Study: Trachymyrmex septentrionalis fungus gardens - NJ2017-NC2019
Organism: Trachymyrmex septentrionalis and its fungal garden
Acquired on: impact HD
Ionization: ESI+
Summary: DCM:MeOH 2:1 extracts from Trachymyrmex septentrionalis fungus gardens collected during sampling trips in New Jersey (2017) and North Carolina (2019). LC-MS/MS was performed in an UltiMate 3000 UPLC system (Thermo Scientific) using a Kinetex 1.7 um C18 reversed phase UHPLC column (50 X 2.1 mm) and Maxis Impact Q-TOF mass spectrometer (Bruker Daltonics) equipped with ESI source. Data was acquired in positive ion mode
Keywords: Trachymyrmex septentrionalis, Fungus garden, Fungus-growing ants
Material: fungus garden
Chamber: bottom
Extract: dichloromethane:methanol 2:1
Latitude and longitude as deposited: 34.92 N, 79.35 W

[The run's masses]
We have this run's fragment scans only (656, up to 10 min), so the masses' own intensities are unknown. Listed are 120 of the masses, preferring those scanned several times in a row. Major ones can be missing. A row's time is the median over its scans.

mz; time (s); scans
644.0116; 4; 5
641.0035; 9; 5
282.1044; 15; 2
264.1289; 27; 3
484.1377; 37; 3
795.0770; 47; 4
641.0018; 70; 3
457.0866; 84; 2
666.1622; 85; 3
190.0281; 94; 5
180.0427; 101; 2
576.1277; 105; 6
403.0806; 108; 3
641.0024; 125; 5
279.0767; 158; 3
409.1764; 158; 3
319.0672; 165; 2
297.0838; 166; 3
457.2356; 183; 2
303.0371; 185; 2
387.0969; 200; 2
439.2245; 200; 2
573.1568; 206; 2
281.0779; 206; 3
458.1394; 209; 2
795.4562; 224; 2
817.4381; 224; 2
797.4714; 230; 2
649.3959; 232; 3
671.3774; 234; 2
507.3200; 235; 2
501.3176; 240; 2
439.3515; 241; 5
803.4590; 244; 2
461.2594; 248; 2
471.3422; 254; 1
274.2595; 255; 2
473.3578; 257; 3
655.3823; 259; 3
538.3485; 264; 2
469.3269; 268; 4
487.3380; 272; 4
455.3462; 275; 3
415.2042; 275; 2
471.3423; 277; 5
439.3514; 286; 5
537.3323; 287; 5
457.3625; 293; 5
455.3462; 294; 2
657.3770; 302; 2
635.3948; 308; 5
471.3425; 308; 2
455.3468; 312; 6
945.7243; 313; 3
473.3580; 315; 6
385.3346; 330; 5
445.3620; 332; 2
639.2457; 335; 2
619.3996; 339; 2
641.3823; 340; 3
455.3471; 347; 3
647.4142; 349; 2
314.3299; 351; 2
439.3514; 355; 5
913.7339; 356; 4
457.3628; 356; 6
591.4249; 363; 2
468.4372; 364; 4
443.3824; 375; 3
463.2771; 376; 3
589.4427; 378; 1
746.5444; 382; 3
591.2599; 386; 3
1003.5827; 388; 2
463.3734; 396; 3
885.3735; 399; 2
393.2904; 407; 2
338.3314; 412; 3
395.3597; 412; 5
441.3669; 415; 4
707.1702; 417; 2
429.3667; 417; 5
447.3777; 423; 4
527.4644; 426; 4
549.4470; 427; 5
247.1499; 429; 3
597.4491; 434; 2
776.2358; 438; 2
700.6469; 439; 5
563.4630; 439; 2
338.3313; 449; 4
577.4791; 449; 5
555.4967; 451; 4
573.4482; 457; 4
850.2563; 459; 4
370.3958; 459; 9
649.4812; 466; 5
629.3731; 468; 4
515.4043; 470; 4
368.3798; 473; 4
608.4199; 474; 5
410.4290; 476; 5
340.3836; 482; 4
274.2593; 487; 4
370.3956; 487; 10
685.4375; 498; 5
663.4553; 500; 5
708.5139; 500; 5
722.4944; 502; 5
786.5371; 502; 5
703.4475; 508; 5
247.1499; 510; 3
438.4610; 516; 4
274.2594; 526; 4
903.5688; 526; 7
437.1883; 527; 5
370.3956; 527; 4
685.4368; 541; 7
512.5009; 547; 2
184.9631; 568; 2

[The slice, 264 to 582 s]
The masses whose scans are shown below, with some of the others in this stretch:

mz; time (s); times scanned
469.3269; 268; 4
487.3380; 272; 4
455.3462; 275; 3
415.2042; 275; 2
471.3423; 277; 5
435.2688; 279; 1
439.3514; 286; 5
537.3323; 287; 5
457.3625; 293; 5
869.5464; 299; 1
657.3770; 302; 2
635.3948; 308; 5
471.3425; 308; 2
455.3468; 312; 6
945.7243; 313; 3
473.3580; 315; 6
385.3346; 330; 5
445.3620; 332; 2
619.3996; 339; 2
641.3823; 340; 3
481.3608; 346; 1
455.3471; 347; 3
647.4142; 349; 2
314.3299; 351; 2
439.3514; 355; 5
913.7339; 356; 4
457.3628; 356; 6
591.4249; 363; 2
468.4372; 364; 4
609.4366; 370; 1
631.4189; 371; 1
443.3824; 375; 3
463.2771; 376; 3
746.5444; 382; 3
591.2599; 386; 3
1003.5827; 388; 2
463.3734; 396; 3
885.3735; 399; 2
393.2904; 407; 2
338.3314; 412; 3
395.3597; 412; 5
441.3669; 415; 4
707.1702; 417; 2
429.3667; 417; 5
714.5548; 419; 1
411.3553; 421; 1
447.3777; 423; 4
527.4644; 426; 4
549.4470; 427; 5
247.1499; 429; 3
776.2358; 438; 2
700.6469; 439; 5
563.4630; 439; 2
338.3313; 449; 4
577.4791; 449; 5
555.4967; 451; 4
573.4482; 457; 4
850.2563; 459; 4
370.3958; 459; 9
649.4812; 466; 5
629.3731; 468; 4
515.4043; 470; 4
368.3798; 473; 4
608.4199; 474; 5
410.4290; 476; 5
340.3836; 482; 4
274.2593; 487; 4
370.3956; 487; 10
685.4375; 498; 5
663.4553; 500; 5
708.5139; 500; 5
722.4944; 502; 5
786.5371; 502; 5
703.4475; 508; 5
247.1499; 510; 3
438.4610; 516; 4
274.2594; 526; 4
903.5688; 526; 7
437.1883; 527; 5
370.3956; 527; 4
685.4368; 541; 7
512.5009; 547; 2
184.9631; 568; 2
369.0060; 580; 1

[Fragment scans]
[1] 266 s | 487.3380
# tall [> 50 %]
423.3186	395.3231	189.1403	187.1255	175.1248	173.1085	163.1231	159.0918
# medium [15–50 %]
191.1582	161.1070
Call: Fragments with one fitting formula: 163.1231 C10H15N2+, 161.1070 C10H13N2+, 159.0918 C10H11N2+. Commonly read as 159.0918 (tryptophan immonium), though other structures fit.

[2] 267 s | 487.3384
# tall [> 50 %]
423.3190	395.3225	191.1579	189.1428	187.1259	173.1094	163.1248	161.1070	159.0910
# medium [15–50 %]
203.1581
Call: Fragments with one fitting formula: 161.1070 C10H13N2+.

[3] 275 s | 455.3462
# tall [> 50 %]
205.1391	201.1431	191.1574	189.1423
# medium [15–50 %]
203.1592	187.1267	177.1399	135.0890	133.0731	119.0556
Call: No confident match or formula.

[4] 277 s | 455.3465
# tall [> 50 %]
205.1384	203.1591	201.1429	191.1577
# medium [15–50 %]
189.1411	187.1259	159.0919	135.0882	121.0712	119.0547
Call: Fragments with one fitting formula: 159.0919 C10H11N2+. Commonly read as 159.0919 (tryptophan immonium), though other structures fit.

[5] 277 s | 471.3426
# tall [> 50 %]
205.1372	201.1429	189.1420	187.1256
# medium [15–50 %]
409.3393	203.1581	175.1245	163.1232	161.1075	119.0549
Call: Fragments with one fitting formula: 163.1232 C10H15N2+, 161.1075 C10H13N2+.

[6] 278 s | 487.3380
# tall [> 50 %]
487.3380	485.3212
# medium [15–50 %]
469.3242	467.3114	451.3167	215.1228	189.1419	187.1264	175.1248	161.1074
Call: Mass differences fit 2 H2O to 451.3167. Fragments with one fitting formula: 161.1074 C10H13N2+.

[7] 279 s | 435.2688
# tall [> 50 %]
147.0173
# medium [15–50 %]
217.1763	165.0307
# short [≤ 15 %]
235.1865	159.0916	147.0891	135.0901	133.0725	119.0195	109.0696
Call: Fragments with one fitting formula: 159.0916 C10H11N2+.

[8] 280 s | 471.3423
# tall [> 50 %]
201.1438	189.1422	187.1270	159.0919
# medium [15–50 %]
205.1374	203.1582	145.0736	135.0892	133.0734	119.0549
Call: Fragments with one fitting formula: 159.0919 C10H11N2+. Commonly read as 159.0919 (tryptophan immonium), though other structures fit.

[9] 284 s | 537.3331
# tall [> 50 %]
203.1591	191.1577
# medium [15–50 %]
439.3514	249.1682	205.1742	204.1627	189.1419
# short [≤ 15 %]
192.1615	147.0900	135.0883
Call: Not annotated.

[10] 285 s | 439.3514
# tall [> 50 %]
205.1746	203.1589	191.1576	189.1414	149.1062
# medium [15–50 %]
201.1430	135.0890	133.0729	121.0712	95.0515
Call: Not annotated.

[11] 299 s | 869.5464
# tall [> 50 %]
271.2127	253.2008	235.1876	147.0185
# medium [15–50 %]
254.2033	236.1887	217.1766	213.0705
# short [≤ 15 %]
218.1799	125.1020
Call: Unknown.

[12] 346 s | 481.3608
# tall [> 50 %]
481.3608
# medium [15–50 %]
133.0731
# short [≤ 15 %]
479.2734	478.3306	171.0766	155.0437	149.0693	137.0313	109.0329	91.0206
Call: Fragments with one fitting formula: 171.0766 C7H11N2O3+.

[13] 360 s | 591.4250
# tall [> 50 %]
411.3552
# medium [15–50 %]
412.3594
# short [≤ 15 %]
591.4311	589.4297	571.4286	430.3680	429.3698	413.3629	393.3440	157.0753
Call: Best ion formula, uncertain: C35H59O7+. A better scan would help confirm this. Some main peaks are unassigned, so the spectrum may be mixed.

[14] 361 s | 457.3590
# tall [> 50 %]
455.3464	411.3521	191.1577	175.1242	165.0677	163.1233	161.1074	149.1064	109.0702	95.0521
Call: Mass differences fit CH2O2 to 411.3521. Fragments with one fitting formula: 163.1233 C10H15N2+, 161.1074 C10H13N2+.

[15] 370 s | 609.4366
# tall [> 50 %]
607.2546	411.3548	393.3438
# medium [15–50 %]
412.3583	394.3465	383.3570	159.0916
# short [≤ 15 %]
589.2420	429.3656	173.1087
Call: Best ion formula, uncertain: C35H61O8+. This ion alone may not settle the call.

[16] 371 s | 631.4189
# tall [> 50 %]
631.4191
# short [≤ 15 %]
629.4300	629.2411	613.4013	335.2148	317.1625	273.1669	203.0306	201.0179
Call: Best ion formula, uncertain: C35H60NaO8+. A better scan would help confirm this.

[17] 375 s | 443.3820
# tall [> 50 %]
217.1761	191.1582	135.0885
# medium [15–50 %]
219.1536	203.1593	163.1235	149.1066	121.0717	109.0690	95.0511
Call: No annotation.

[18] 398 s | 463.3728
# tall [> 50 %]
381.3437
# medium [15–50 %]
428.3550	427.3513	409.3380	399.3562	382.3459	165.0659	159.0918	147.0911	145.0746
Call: Mass differences fit 2 H2O to 427.3513, CH2O2 + H2O to 399.3562. Fragments with one fitting formula: 159.0918 C10H11N2+. Commonly read as 159.0918 (tryptophan immonium), though other structures fit.

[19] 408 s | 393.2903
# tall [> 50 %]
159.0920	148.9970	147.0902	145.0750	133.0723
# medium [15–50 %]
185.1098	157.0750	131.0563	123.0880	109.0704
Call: Fragments with one fitting formula: 159.0920 C10H11N2+. Commonly read as 159.0920 (tryptophan immonium), though other structures fit.

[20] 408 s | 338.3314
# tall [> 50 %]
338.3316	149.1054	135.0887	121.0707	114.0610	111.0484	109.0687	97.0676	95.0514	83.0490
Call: Fragments with one fitting formula: 83.0490 C5H7O+.

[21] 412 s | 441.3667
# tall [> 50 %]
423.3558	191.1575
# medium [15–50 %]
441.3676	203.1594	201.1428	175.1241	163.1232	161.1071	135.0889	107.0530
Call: Mass differences fit H2O to 423.3558. Fragments with one fitting formula: 163.1232 C10H15N2+, 161.1071 C10H13N2+.

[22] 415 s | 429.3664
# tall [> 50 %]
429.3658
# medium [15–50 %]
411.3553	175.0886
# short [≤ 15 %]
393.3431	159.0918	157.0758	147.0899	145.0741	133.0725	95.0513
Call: Mass differences fit H2O to 411.3553. Fragments with one fitting formula: 159.0918 C10H11N2+, 157.0758 C10H9N2+. Commonly read as 159.0918 (tryptophan immonium), though other structures fit.

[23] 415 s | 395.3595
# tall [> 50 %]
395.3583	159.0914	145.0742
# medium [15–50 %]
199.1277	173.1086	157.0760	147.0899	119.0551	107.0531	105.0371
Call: Fragments with one fitting formula: 159.0914 C10H11N2+, 157.0760 C10H9N2+. Commonly read as 159.0914 (tryptophan immonium), though other structures fit.

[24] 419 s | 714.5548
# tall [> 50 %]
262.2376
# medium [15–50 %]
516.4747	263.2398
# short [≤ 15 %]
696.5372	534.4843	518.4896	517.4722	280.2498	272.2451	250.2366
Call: Tentatively the lipid HexCer 34:2;O3 (C40H75NO9, [M+H]+).
Peak assignments: m/z 262.2376 C14H32NO3+

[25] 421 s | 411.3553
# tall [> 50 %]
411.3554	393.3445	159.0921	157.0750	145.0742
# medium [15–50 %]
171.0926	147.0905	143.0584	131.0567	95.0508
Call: Mass differences fit H2O to 393.3445. Fragments with one fitting formula: 159.0921 C10H11N2+. Commonly read as 159.0921 (tryptophan immonium), though other structures fit.

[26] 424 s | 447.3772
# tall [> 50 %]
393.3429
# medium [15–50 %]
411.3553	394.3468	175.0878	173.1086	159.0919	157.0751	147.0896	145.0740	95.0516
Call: Mass differences fit 2 H2O to 411.3553. Fragments with one fitting formula: 159.0919 C10H11N2+. Commonly read as 159.0919 (tryptophan immonium), though other structures fit.

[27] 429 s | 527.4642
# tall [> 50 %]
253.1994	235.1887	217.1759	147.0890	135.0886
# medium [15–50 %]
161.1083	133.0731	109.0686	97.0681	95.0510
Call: No annotation.

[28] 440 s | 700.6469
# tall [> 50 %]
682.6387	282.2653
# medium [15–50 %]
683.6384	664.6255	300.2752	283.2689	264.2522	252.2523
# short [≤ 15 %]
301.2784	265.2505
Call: Best ion formula, uncertain: C42H86NO6+. A better scan would help confirm this. Some main peaks are unassigned, so the spectrum may be mixed.

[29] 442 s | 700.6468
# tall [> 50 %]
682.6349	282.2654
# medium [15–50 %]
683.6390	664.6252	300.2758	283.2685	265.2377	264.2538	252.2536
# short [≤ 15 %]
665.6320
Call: Best ion formula, uncertain: C42H86NO6+. A better scan would help confirm this. Some main peaks are unassigned, so the spectrum may be mixed.

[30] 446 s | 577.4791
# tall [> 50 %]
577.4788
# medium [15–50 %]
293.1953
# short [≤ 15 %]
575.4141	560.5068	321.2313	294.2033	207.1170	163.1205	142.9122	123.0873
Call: Formula candidates: C31H65N2O7+, score 0.08.

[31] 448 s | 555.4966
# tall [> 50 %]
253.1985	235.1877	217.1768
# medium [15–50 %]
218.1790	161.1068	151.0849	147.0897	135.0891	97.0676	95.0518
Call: Fragments with one fitting formula: 161.1068 C10H13N2+.

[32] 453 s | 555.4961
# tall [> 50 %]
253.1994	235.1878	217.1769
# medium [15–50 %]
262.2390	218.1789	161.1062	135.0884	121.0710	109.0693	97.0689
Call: Unassigned.

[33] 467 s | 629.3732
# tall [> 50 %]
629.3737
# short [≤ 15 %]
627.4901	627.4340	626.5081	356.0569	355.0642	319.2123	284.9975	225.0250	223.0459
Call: Best ion formula, uncertain: C38H55NaO4P+. This ion alone may not settle the call.

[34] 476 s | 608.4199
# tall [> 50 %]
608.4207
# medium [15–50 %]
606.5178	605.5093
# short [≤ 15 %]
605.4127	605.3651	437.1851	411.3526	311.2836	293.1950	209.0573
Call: Best ion formula, uncertain: C36H60NNaO3P+. This ion alone may not settle the call.

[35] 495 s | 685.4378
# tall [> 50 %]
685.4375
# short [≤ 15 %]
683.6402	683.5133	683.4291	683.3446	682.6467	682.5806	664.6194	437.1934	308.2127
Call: The ion is C42H63NaO4P+. This ion alone may not settle the call.

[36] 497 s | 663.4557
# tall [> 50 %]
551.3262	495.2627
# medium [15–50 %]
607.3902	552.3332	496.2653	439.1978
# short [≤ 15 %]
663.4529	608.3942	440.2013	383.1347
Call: The ion is C42H64O4P+. A better scan would help confirm this.

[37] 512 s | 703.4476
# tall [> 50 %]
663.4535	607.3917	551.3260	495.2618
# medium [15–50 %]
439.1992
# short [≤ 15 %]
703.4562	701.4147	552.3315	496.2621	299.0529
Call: Best ion formula, uncertain: C42H65NaO5P+.
Peak assignments: m/z 551.3260 C32H49NaO4P+; m/z 607.3917 C38H56O4P+; m/z 663.4535 C42H64O4P+

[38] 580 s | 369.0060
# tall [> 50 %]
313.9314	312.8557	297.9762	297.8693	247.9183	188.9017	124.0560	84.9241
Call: Reads as inorganic or metal-containing ion.

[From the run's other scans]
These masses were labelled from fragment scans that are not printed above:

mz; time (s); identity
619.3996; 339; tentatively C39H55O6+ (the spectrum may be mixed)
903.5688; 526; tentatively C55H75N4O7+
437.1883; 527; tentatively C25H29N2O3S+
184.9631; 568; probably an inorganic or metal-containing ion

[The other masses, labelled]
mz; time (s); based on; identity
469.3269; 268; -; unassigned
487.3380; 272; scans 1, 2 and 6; unassigned
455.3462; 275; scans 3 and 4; unassigned
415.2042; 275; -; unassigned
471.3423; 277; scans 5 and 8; unassigned
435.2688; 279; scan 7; unassigned
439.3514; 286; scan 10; unassigned
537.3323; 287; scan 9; unassigned
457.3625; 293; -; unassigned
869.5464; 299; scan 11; unassigned
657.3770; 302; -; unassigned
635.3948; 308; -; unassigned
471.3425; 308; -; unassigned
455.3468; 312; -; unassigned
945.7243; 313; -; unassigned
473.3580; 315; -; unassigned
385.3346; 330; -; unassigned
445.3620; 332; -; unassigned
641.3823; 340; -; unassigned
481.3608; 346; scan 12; unassigned
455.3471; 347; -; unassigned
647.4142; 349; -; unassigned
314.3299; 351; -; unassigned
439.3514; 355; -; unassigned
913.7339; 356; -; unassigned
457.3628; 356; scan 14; unassigned
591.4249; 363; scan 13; tentatively C35H59O7+ (the spectrum may be mixed)
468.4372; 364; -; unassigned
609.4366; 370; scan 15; tentatively C35H61O8+
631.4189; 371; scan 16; tentatively C35H60NaO8+
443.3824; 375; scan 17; unassigned
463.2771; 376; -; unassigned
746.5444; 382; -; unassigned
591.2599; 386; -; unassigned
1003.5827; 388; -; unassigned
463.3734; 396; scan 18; unassigned
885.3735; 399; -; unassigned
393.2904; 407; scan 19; unassigned
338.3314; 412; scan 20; unassigned
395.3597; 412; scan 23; unassigned
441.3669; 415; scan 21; unassigned
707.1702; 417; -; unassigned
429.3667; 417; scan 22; unassigned
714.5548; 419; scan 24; tentatively HexCer 34:2;O3, C40H75NO9 [M+H]+
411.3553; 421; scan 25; unassigned
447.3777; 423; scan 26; unassigned
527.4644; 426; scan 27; unassigned
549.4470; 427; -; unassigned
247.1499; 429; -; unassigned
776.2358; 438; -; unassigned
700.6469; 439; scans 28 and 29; tentatively C42H86NO6+ (the spectrum may be mixed)
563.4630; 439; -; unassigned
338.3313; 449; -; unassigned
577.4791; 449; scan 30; unassigned
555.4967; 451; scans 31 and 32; unassigned
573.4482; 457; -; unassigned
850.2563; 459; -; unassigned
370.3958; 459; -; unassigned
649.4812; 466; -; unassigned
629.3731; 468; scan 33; tentatively C38H55NaO4P+
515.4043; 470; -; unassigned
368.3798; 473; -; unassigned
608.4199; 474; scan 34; tentatively C36H60NNaO3P+
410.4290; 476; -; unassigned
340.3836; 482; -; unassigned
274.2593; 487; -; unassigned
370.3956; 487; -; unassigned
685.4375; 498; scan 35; probably C42H63NaO4P+
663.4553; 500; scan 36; probably C42H64O4P+
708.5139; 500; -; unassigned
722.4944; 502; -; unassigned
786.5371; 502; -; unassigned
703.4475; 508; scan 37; tentatively C42H65NaO5P+
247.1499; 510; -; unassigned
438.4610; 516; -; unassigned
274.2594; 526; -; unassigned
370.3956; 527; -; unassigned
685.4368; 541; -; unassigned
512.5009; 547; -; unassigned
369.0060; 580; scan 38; probably an inorganic or metal-containing ion